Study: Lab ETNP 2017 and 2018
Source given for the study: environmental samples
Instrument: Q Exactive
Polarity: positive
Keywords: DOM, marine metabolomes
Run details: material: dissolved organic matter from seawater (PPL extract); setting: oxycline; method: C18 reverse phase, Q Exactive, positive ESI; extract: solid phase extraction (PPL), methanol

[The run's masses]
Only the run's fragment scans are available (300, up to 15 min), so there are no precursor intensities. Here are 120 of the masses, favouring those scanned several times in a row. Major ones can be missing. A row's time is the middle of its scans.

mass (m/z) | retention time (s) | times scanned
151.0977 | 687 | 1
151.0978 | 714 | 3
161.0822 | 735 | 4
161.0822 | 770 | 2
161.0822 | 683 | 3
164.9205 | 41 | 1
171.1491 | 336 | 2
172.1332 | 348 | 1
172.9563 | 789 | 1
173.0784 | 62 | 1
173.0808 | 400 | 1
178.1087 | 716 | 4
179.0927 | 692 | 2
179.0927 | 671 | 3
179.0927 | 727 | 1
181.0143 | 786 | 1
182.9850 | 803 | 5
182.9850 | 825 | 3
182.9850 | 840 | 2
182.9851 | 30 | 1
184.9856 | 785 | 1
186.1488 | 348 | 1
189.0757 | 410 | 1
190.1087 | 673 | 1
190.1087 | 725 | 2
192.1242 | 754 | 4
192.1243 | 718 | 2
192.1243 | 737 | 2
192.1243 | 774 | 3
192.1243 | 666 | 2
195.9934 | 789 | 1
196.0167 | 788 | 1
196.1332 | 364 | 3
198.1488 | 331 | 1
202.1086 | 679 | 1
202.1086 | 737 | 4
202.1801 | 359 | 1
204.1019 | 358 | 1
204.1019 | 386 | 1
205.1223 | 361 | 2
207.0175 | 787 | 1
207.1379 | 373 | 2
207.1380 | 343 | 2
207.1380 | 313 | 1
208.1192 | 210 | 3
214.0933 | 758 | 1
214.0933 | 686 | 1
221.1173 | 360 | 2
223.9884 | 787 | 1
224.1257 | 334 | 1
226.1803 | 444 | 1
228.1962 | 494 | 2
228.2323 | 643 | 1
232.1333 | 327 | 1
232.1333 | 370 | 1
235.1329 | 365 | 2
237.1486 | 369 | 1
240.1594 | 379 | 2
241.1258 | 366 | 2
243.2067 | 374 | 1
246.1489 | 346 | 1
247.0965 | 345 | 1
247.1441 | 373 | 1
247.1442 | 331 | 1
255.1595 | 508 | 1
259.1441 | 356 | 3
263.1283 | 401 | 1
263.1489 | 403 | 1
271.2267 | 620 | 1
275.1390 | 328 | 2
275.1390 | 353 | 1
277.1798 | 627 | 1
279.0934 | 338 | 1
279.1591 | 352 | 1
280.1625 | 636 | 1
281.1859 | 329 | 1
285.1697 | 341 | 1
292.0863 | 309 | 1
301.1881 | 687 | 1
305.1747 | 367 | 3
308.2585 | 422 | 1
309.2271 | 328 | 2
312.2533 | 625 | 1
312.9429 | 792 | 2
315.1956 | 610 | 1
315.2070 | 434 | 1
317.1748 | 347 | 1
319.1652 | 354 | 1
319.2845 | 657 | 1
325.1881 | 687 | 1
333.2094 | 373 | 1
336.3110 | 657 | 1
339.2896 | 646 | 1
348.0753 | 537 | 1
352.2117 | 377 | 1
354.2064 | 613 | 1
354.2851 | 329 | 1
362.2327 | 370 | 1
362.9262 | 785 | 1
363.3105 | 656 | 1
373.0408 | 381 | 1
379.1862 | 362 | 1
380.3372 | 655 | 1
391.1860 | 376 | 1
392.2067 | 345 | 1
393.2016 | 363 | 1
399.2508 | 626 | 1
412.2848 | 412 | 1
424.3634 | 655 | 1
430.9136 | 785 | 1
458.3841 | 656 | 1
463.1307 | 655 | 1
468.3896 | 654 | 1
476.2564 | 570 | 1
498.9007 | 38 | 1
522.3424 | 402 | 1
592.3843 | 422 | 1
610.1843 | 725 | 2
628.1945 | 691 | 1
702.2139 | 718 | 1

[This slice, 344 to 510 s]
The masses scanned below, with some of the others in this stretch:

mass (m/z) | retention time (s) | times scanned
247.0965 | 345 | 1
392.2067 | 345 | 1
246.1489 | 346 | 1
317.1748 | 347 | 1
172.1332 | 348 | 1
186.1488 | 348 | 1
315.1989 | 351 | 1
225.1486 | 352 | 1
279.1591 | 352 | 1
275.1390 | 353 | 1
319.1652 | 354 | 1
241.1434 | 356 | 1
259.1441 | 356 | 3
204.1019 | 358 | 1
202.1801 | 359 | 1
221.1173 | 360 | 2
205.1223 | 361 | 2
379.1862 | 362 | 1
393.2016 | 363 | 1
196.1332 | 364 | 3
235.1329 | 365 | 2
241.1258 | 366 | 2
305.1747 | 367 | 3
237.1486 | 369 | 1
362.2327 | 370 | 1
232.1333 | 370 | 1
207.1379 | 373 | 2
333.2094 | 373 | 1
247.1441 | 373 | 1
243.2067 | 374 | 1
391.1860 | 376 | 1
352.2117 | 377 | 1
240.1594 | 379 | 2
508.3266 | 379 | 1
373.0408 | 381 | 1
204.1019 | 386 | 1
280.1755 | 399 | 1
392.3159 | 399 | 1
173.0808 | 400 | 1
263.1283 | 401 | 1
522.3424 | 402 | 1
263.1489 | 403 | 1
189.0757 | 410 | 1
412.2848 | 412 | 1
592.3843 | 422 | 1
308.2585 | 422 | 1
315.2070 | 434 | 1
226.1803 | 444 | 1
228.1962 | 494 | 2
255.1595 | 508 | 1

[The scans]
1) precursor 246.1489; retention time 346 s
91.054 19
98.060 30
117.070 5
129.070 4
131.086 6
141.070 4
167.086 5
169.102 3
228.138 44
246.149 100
Composition C15H20NO2+; not identified further.
Peak assignments: 91.054 = C7H7+; 98.060 = C5H8NO+; 117.070 = C9H9+; 129.070 = C10H9+; 131.086 = C10H11+; 141.070 = C11H9+; 167.086 = C13H11+; 169.102 = C13H13+; 228.138 = C15H18NO+; 246.149 = C15H20NO2+ (precursor)

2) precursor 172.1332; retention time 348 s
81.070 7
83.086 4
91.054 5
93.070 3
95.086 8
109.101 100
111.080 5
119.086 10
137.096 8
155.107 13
Ion C9H18NO2+, likely [M+NH4]+ of C9H14O2; structure open.
Peak assignments: 81.070 = C6H9+; 83.086 = C6H11+; 91.054 = C7H7+; 95.086 = C7H11+; 109.101 = C8H13+; 111.080 = C7H11O+; 119.086 = C9H11+; 137.096 = C9H13O+; 155.107 = C9H15O2+

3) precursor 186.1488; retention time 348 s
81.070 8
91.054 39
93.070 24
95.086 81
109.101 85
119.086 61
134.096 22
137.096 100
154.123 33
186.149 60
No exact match. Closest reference: gabapentin, NCC1(CC(=O)O)CCCCC1 ([M+H]+ 172.1332), shifted by +14.0157 (+CH2). Likely C10H19NO2, observed as [M+H]+. Treat the relationship as a lead only.
Peak assignments: 81.070 = C6H9+; 91.054 = C7H7+; 93.070 = C7H9+; 95.086 = C7H11+; 109.101 = C8H13+; 119.086 = C9H11+; 137.096 = C9H13O+; 154.123 = C9H16NO+; 186.149 = C10H20NO2+ (precursor)

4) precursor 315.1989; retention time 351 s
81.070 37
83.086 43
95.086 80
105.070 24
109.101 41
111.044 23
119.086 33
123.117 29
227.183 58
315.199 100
Candidate ion formulas, none certain: C17H31O3S+ 0.68. If C17H31O3S+: peaks explained: 227.183 C14H27S+, 123.117 C9H15+, 119.086 C9H11+, 111.044 C6H7O2+, 109.101 C8H13+, 105.070 C8H9+, 95.086 C7H11+, 83.086 C6H11+, 81.070 C6H9+. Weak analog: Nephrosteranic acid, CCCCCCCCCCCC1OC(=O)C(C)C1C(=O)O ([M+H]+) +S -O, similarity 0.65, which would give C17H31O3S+.

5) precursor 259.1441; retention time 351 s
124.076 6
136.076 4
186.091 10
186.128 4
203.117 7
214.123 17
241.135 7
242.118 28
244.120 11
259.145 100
Ion C15H19N2O2+, likely [M+H]+ of C15H18N2O2; structure open.
Peak assignments: 124.076 = C7H10NO+; 136.076 = C8H10NO+; 186.091 = C12H12NO+; 186.128 = C13H16N+; 203.117 = C12H15N2O+; 214.123 = C14H16NO+; 241.135 = C15H17N2O+; 242.118 = C15H16NO2+; 244.120 = C14H16N2O2+•; 259.145 = C15H19N2O2+ (precursor)

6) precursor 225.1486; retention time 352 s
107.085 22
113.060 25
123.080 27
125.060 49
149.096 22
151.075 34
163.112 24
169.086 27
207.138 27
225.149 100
Ion C13H21O3+, likely [M+H]+ of C13H20O3; structure open.
Peak assignments: 107.085 = C8H11+; 113.060 = C6H9O2+; 123.080 = C8H11O+; 125.060 = C7H9O2+; 149.096 = C10H13O+; 151.075 = C9H11O2+; 163.112 = C11H15O+; 169.086 = C9H13O3+; 207.138 = C13H19O2+; 225.149 = C13H21O3+ (precursor)

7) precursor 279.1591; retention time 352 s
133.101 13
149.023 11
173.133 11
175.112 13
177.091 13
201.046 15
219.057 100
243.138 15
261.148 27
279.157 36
Composition C16H23O4+; not identified further. This scan alone may not settle the call.
Peak assignments: 133.101 = C10H13+; 149.023 = C8H5O3+; 173.133 = C13H17+; 175.112 = C12H15O+; 177.091 = C11H13O2+; 243.138 = C16H19O2+; 261.148 = C16H21O3+; 279.157 = C16H23O4+ (precursor)

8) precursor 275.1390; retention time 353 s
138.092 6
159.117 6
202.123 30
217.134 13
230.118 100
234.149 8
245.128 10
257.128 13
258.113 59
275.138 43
Ion formula probably C15H19N2O3+.
Peak assignments: 138.092 = C8H12NO+; 159.117 = C12H15+; 202.123 = C13H16NO+; 217.134 = C13H17N2O+; 230.118 = C14H16NO2+; 245.128 = C14H17N2O2+; 257.128 = C15H17N2O2+; 258.113 = C15H16NO3+; 275.138 = C15H19N2O3+ (precursor)

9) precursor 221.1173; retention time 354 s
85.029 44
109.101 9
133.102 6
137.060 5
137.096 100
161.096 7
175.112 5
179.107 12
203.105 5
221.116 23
Composition C13H17O3+; not identified further.
Peak assignments: 85.029 = C4H5O2+; 109.101 = C8H13+; 133.102 = C10H13+; 137.060 = C8H9O2+; 137.096 = C9H13O+; 161.096 = C11H13O+; 175.112 = C12H15O+; 179.107 = C11H15O2+; 221.116 = C13H17O3+ (precursor)

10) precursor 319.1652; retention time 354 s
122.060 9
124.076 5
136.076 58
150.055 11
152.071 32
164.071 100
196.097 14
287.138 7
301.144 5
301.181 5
Ion C17H23N2O4+, likely [M+H]+ of C17H22N2O4; structure open.
Peak assignments: 122.060 = C7H8NO+; 124.076 = C7H10NO+; 136.076 = C8H10NO+; 150.055 = C8H8NO2+; 152.071 = C8H10NO2+; 164.071 = C9H10NO2+; 196.097 = C10H14NO3+

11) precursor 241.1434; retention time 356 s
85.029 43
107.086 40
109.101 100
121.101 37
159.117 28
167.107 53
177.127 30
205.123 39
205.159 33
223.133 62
Ion C13H21O4+, likely [M+H]+ of C13H20O4; structure open.
Peak assignments: 85.029 = C4H5O2+; 107.086 = C8H11+; 109.101 = C8H13+; 121.101 = C9H13+; 159.117 = C12H15+; 167.107 = C10H15O2+; 177.127 = C12H17O+; 205.123 = C13H17O2+; 223.133 = C13H19O3+

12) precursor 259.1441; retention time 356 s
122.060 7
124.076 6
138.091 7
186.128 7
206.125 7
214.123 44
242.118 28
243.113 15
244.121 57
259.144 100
Ion C15H19N2O2+, likely [M+H]+ of C15H18N2O2; structure open.
Peak assignments: 122.060 = C7H8NO+; 124.076 = C7H10NO+; 138.091 = C8H12NO+; 186.128 = C13H16N+; 214.123 = C14H16NO+; 242.118 = C15H16NO2+; 243.113 = C14H15N2O2+; 244.121 = C14H16N2O2+•; 259.144 = C15H19N2O2+ (precursor)

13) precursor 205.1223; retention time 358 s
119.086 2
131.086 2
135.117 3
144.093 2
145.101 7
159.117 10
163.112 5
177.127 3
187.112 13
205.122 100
Composition C13H17O2+; not identified further.
Peak assignments: 119.086 = C9H11+; 131.086 = C10H11+; 135.117 = C10H15+; 144.093 = C11H12+•; 145.101 = C11H13+; 159.117 = C12H15+; 163.112 = C11H15O+; 177.127 = C12H17O+; 187.112 = C13H15O+; 205.122 = C13H17O2+ (precursor)

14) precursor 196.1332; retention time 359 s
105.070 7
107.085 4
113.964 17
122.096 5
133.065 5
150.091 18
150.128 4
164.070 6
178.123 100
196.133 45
Composition C11H18NO2+; not identified further.
Peak assignments: 105.070 = C8H9+; 107.085 = C8H11+; 122.096 = C8H12N+; 133.065 = C9H9O+; 150.091 = C9H12NO+; 150.128 = C10H16N+; 178.123 = C11H16NO+; 196.133 = C11H18NO2+ (precursor)

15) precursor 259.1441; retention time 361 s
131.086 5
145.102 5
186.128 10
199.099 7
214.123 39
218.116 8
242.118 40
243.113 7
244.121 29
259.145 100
Composition C15H19N2O2+; not identified further.
Peak assignments: 131.086 = C10H11+; 145.102 = C11H13+; 186.128 = C13H16N+; 199.099 = C13H13NO+•; 214.123 = C14H16NO+; 242.118 = C15H16NO2+; 243.113 = C14H15N2O2+; 244.121 = C14H16N2O2+•; 259.145 = C15H19N2O2+ (precursor)

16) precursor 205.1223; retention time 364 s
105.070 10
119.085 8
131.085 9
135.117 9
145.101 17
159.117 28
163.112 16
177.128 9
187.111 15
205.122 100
Composition C13H17O2+; not identified further.
Peak assignments: 105.070 = C8H9+; 119.085 = C9H11+; 131.085 = C10H11+; 135.117 = C10H15+; 145.101 = C11H13+; 159.117 = C12H15+; 163.112 = C11H15O+; 177.128 = C12H17O+; 187.111 = C13H15O+; 205.122 = C13H17O2+ (precursor)

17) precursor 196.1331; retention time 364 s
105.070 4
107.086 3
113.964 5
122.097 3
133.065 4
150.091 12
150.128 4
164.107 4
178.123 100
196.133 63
Composition C11H18NO2+; not identified further.
Peak assignments: 105.070 = C8H9+; 150.091 = C9H12NO+; 164.107 = C10H14NO+; 178.123 = C11H16NO+; 196.133 = C11H18NO2+ (precursor)

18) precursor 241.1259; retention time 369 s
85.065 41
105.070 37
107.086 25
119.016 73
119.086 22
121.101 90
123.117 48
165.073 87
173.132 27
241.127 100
The ion is best explained as C13H21O2S+.
Peak assignments: 85.065 = C5H9O+; 105.070 = C8H9+; 107.086 = C8H11+; 119.016 = C4H7O2S+; 119.086 = C9H11+; 121.101 = C9H13+; 123.117 = C9H15+; 165.073 = C10H13S+; 173.132 = C13H17+; 241.127 = C13H21O2S+ (precursor)

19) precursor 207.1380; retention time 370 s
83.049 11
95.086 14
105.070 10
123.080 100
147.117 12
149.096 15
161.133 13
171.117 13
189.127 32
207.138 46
Composition C13H19O2+; not identified further.
Peak assignments: 83.049 = C5H7O+; 95.086 = C7H11+; 105.070 = C8H9+; 123.080 = C8H11O+; 147.117 = C11H15+; 149.096 = C10H13O+; 161.133 = C12H17+; 171.117 = C13H15+; 189.127 = C13H17O+; 207.138 = C13H19O2+ (precursor)
Ranked candidates for C13H18O2 [M+H]+: 4-Oxo-b-ionone, CC(=O)C=CC1=C(C)C(=O)CCC1(C)C (0.08); 3,5,5-trimethyl-4-[(E)-3-oxobut-1-enyl]cyclohex-2-en-1-one, CC(=O)C=CC1C(C)=CC(=O)CC1(C)C (0.05); CC1=CCC2(O1)C(C)=CC(=O)CC2(C)C (0.05); something else (0.82)

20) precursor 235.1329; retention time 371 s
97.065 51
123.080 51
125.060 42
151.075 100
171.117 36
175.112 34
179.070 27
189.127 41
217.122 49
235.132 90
Ion C14H19O3+, likely [M+H]+ of C14H18O3; structure open.
Peak assignments: 97.065 = C6H9O+; 123.080 = C8H11O+; 125.060 = C7H9O2+; 151.075 = C9H11O2+; 171.117 = C13H15+; 175.112 = C12H15O+; 179.070 = C10H11O3+; 189.127 = C13H17O+; 217.122 = C14H17O2+; 235.132 = C14H19O3+ (precursor)

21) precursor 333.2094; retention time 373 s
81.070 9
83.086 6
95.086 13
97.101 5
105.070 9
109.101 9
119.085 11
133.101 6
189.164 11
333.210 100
Candidate ion formulas, none certain: C17H33O4S+ 0.89; C20H30ClN2+ 0.11. If right, neutral C17H32O4S, [M+H]+. If C17H33O4S+: fragment formulas: 189.164 C14H21+, 133.101 C10H13+, 119.085 C9H11+, 109.101 C8H13+, 105.070 C8H9+, 97.101 C7H13+, 95.086 C7H11+, 83.086 C6H11+, 81.070 C6H9+.

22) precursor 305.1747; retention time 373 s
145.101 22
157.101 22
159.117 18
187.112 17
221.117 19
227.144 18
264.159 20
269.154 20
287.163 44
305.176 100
Composition C18H25O4+; not identified further.
Peak assignments: 145.101 = C11H13+; 157.101 = C12H13+; 159.117 = C12H15+; 187.112 = C13H15O+; 221.117 = C13H17O3+; 227.144 = C16H19O+; 269.154 = C18H21O2+; 287.163 = C18H23O3+; 305.176 = C18H25O4+ (precursor)

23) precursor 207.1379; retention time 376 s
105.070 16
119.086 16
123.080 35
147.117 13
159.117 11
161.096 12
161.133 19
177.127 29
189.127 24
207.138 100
Composition C13H19O2+; not identified further. May be an in-source fragment.
Peak assignments: 105.070 = C8H9+; 119.086 = C9H11+; 123.080 = C8H11O+; 147.117 = C11H15+; 159.117 = C12H15+; 161.096 = C11H13O+; 161.133 = C12H17+; 177.127 = C12H17O+; 189.127 = C13H17O+; 207.138 = C13H19O2+ (precursor)

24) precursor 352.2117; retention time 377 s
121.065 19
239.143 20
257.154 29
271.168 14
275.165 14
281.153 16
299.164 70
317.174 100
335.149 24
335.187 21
Ion C19H30NO5+, likely [M+NH4]+ of C19H26O5; structure open.
Peak assignments: 121.065 = C8H9O+; 239.143 = C17H19O+; 257.154 = C17H21O2+; 275.165 = C17H23O3+; 281.153 = C19H21O2+; 299.164 = C19H23O3+; 317.174 = C19H25O4+; 335.187 = C19H27O5+

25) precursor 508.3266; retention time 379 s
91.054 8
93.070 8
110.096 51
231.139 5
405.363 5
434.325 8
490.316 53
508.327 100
Composition C28H46NO7+; not identified further.
Peak assignments: 91.054 = C7H7+; 93.070 = C7H9+; 110.096 = C7H12N+; 434.325 = C26H44NO4+; 490.316 = C28H44NO6+; 508.327 = C28H46NO7+ (precursor)

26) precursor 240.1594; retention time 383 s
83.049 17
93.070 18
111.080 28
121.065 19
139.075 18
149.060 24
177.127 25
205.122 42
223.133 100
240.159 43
Composition C13H22NO3+; not identified further.
Peak assignments: 83.049 = C5H7O+; 93.070 = C7H9+; 111.080 = C7H11O+; 121.065 = C8H9O+; 139.075 = C8H11O2+; 177.127 = C12H17O+; 205.122 = C13H17O2+; 223.133 = C13H19O3+; 240.159 = C13H22NO3+ (precursor)

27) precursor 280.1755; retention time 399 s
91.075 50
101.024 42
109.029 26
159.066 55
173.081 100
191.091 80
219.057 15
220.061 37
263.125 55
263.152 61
Ion C12H26NO6+, likely [M+NH4]+ of C12H22O6; structure open.

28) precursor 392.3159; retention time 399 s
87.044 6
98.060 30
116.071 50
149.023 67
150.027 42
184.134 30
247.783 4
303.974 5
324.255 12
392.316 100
Ion formula probably C24H42NO3+.
Peak assignments: 87.044 = C4H7O2+; 98.060 = C5H8NO+; 116.071 = C5H10NO2+; 149.023 = C8H5O3+; 184.134 = C10H18NO2+; 392.316 = C24H42NO3+ (precursor)

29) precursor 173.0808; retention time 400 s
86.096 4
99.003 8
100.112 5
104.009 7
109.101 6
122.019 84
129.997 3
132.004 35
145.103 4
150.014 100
Ion formula probably C8H13O4+. The call may need more than this one scan. Some main peaks are unassigned, so the spectrum may be mixed.

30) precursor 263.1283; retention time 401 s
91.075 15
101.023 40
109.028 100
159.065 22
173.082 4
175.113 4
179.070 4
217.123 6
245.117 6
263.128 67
Composition C15H19O4+; not identified further.
Peak assignments: 91.075 = C4H11O2+; 101.023 = C4H5O3+; 109.028 = C6H5O2+; 159.065 = C7H11O4+; 179.070 = C10H11O3+; 217.123 = C14H17O2+; 245.117 = C15H17O3+; 263.128 = C15H19O4+ (precursor)

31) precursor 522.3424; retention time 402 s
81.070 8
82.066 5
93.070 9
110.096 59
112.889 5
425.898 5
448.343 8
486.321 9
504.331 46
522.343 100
Ion C29H48NO7+, likely [M+H]+ of C29H47NO7; structure open.
Peak assignments: 81.070 = C6H9+; 82.066 = C5H8N+; 93.070 = C7H9+; 110.096 = C7H12N+; 448.343 = C27H46NO4+; 486.321 = C29H44NO5+; 504.331 = C29H46NO6+; 522.343 = C29H48NO7+ (precursor)

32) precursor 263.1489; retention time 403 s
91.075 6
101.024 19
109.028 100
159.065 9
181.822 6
Elutes with scan 27, and together they fit one molecule, C12H22O6, as [M+NH4]+ there and [M+H]+ here. The ion is then C12H23O6+.
Peak assignments: 91.075 = C4H11O2+; 101.024 = C4H5O3+; 109.028 = C6H5O2+; 159.065 = C7H11O4+
Ranked candidates for C12H22O6 [M+H]+: CCC=CCCOC1OC(CO)C(O)C(O)C1O (0.05); COCC1OC(OC)C2OC(C)(C)OC2C1OC (0.04); CC(C)=CCCOC1OC(CO)C(O)C(O)C1O (in silico) (0.03); something else (0.88)

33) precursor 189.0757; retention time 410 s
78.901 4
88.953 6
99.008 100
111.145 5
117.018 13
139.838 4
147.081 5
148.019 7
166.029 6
Ion C8H13O5+, likely [M+H]+ of C8H12O5; structure open.
Peak assignments: 99.008 = C4H3O3+; 117.018 = C4H5O4+

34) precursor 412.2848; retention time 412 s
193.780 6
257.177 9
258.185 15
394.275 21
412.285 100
Ion C26H38NO3+, likely [M+H]+ of C26H37NO3; structure open.
Peak assignments: 257.177 = C17H23NO+•; 258.185 = C17H24NO+; 394.275 = C26H36NO2+; 412.285 = C26H38NO3+ (precursor)

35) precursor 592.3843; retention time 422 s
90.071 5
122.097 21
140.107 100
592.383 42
Ion formula probably C33H54NO8+. This scan alone may not settle the call.
Peak assignments: 122.097 = C8H12N+; 140.107 = C8H14NO+; 592.383 = C33H54NO8+ (precursor)

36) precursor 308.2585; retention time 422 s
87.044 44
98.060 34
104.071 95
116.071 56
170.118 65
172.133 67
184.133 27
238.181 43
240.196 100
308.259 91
Composition C19H34NO2+; not identified further.
Peak assignments: 87.044 = C4H7O2+; 98.060 = C5H8NO+; 104.071 = C4H10NO2+; 116.071 = C5H10NO2+; 170.118 = C9H16NO2+; 172.133 = C9H18NO2+; 184.133 = C10H18NO2+; 238.181 = C14H24NO2+; 240.196 = C14H26NO2+; 308.259 = C19H34NO2+ (precursor)

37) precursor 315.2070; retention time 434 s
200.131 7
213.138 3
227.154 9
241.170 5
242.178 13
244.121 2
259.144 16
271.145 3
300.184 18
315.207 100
Composition C19H27N2O2+; not identified further.
Peak assignments: 200.131 = C13H16N2+•; 213.138 = C14H17N2+; 227.154 = C15H19N2+; 241.170 = C16H21N2+; 242.178 = C16H22N2+•; 244.121 = C14H16N2O2+•; 259.144 = C15H19N2O2+; 271.145 = C16H19N2O2+; 300.184 = C18H24N2O2+•; 315.207 = C19H27N2O2+ (precursor)

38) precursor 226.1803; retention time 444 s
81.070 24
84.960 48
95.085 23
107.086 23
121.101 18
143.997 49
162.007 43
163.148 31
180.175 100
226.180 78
Ion formula probably C13H24NO2+.
Peak assignments: 81.070 = C6H9+; 95.085 = C7H11+; 107.086 = C8H11+; 121.101 = C9H13+; 163.148 = C12H19+; 180.175 = C12H22N+; 226.180 = C13H24NO2+ (precursor)

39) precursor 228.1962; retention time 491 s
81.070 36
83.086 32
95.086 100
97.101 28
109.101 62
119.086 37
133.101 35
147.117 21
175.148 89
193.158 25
Composition C13H26NO2+; not identified further. Likely class: Fatty Acyls.
Peak assignments: 81.070 = C6H9+; 83.086 = C6H11+; 95.086 = C7H11+; 97.101 = C7H13+; 109.101 = C8H13+; 119.086 = C9H11+; 133.101 = C10H13+; 147.117 = C11H15+; 175.148 = C13H19+; 193.158 = C13H21O+

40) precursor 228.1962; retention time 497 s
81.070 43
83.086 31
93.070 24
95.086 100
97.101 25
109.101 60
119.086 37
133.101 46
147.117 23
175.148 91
Composition C13H26NO2+; not identified further. Likely class: Fatty Acyls.
Peak assignments: 81.070 = C6H9+; 83.086 = C6H11+; 93.070 = C7H9+; 95.086 = C7H11+; 97.101 = C7H13+; 109.101 = C8H13+; 119.086 = C9H11+; 133.101 = C10H13+; 147.117 = C11H15+; 175.148 = C13H19+

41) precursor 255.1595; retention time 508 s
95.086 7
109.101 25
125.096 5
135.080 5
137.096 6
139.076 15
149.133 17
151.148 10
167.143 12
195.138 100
Ion C14H23O4+, likely [M+H]+ of C14H22O4; structure open.
Peak assignments: 95.086 = C7H11+; 109.101 = C8H13+; 125.096 = C8H13O+; 135.080 = C9H11O+; 137.096 = C9H13O+; 139.076 = C8H11O2+; 149.133 = C11H17+; 151.148 = C11H19+; 167.143 = C11H19O+; 195.138 = C12H19O2+

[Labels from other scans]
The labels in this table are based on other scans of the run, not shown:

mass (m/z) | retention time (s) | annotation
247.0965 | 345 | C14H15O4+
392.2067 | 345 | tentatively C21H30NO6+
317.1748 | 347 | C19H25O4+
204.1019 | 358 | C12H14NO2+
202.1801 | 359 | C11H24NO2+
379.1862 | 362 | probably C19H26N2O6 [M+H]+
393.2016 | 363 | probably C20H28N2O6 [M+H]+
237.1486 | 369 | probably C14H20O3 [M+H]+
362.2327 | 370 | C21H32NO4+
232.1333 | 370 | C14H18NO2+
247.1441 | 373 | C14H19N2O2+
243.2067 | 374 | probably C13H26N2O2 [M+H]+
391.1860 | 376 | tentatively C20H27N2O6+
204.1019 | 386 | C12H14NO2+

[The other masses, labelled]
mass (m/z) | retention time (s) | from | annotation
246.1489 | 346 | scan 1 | C15H20NO2+
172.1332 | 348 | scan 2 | probably C9H14O2 [M+NH4]+
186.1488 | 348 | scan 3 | probably C10H19NO2 [M+H]+
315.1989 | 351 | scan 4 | unassigned
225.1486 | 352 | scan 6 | probably C13H20O3 [M+H]+
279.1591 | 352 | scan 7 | probably C16H23O4+
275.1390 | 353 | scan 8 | tentatively C15H19N2O3+
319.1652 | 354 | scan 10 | probably C17H22N2O4 [M+H]+
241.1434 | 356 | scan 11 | probably C13H20O4 [M+H]+
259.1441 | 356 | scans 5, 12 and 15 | probably C15H18N2O2 [M+H]+
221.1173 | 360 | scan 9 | C13H17O3+
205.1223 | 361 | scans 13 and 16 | C13H17O2+
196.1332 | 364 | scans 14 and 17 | C11H18NO2+
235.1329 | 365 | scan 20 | probably C14H18O3 [M+H]+
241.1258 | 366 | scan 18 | C13H21O2S+
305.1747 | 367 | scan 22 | C18H25O4+
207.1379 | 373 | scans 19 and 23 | C13H19O2+
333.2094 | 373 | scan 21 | unassigned
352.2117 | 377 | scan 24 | probably C19H26O5 [M+NH4]+
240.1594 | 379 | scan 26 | C13H22NO3+
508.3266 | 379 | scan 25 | C28H46NO7+
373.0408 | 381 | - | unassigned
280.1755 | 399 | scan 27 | probably C12H22O6 [M+NH4]+
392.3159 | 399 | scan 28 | tentatively C24H42NO3+
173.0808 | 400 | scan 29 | tentatively C8H13O4+ (the spectrum may be mixed)
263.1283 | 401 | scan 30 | C15H19O4+
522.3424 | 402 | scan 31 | probably C29H47NO7 [M+H]+
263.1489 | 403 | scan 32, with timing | probably [M+H]+ of the molecule that gives 280.1755 (C12H22O6)
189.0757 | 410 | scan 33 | probably C8H12O5 [M+H]+
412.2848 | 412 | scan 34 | probably C26H37NO3 [M+H]+
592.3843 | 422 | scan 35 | tentatively C33H54NO8+
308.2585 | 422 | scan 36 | C19H34NO2+
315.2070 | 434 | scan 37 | C19H27N2O2+
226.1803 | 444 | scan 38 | tentatively C13H24NO2+
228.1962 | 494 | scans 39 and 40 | C13H26NO2+
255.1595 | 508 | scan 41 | probably C14H22O4 [M+H]+

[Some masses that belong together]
- At 399 s, 2 masses probably come from one molecule, C12H22O6: 280.1755 [M+NH4]+ and 263.1489 [M+H]+.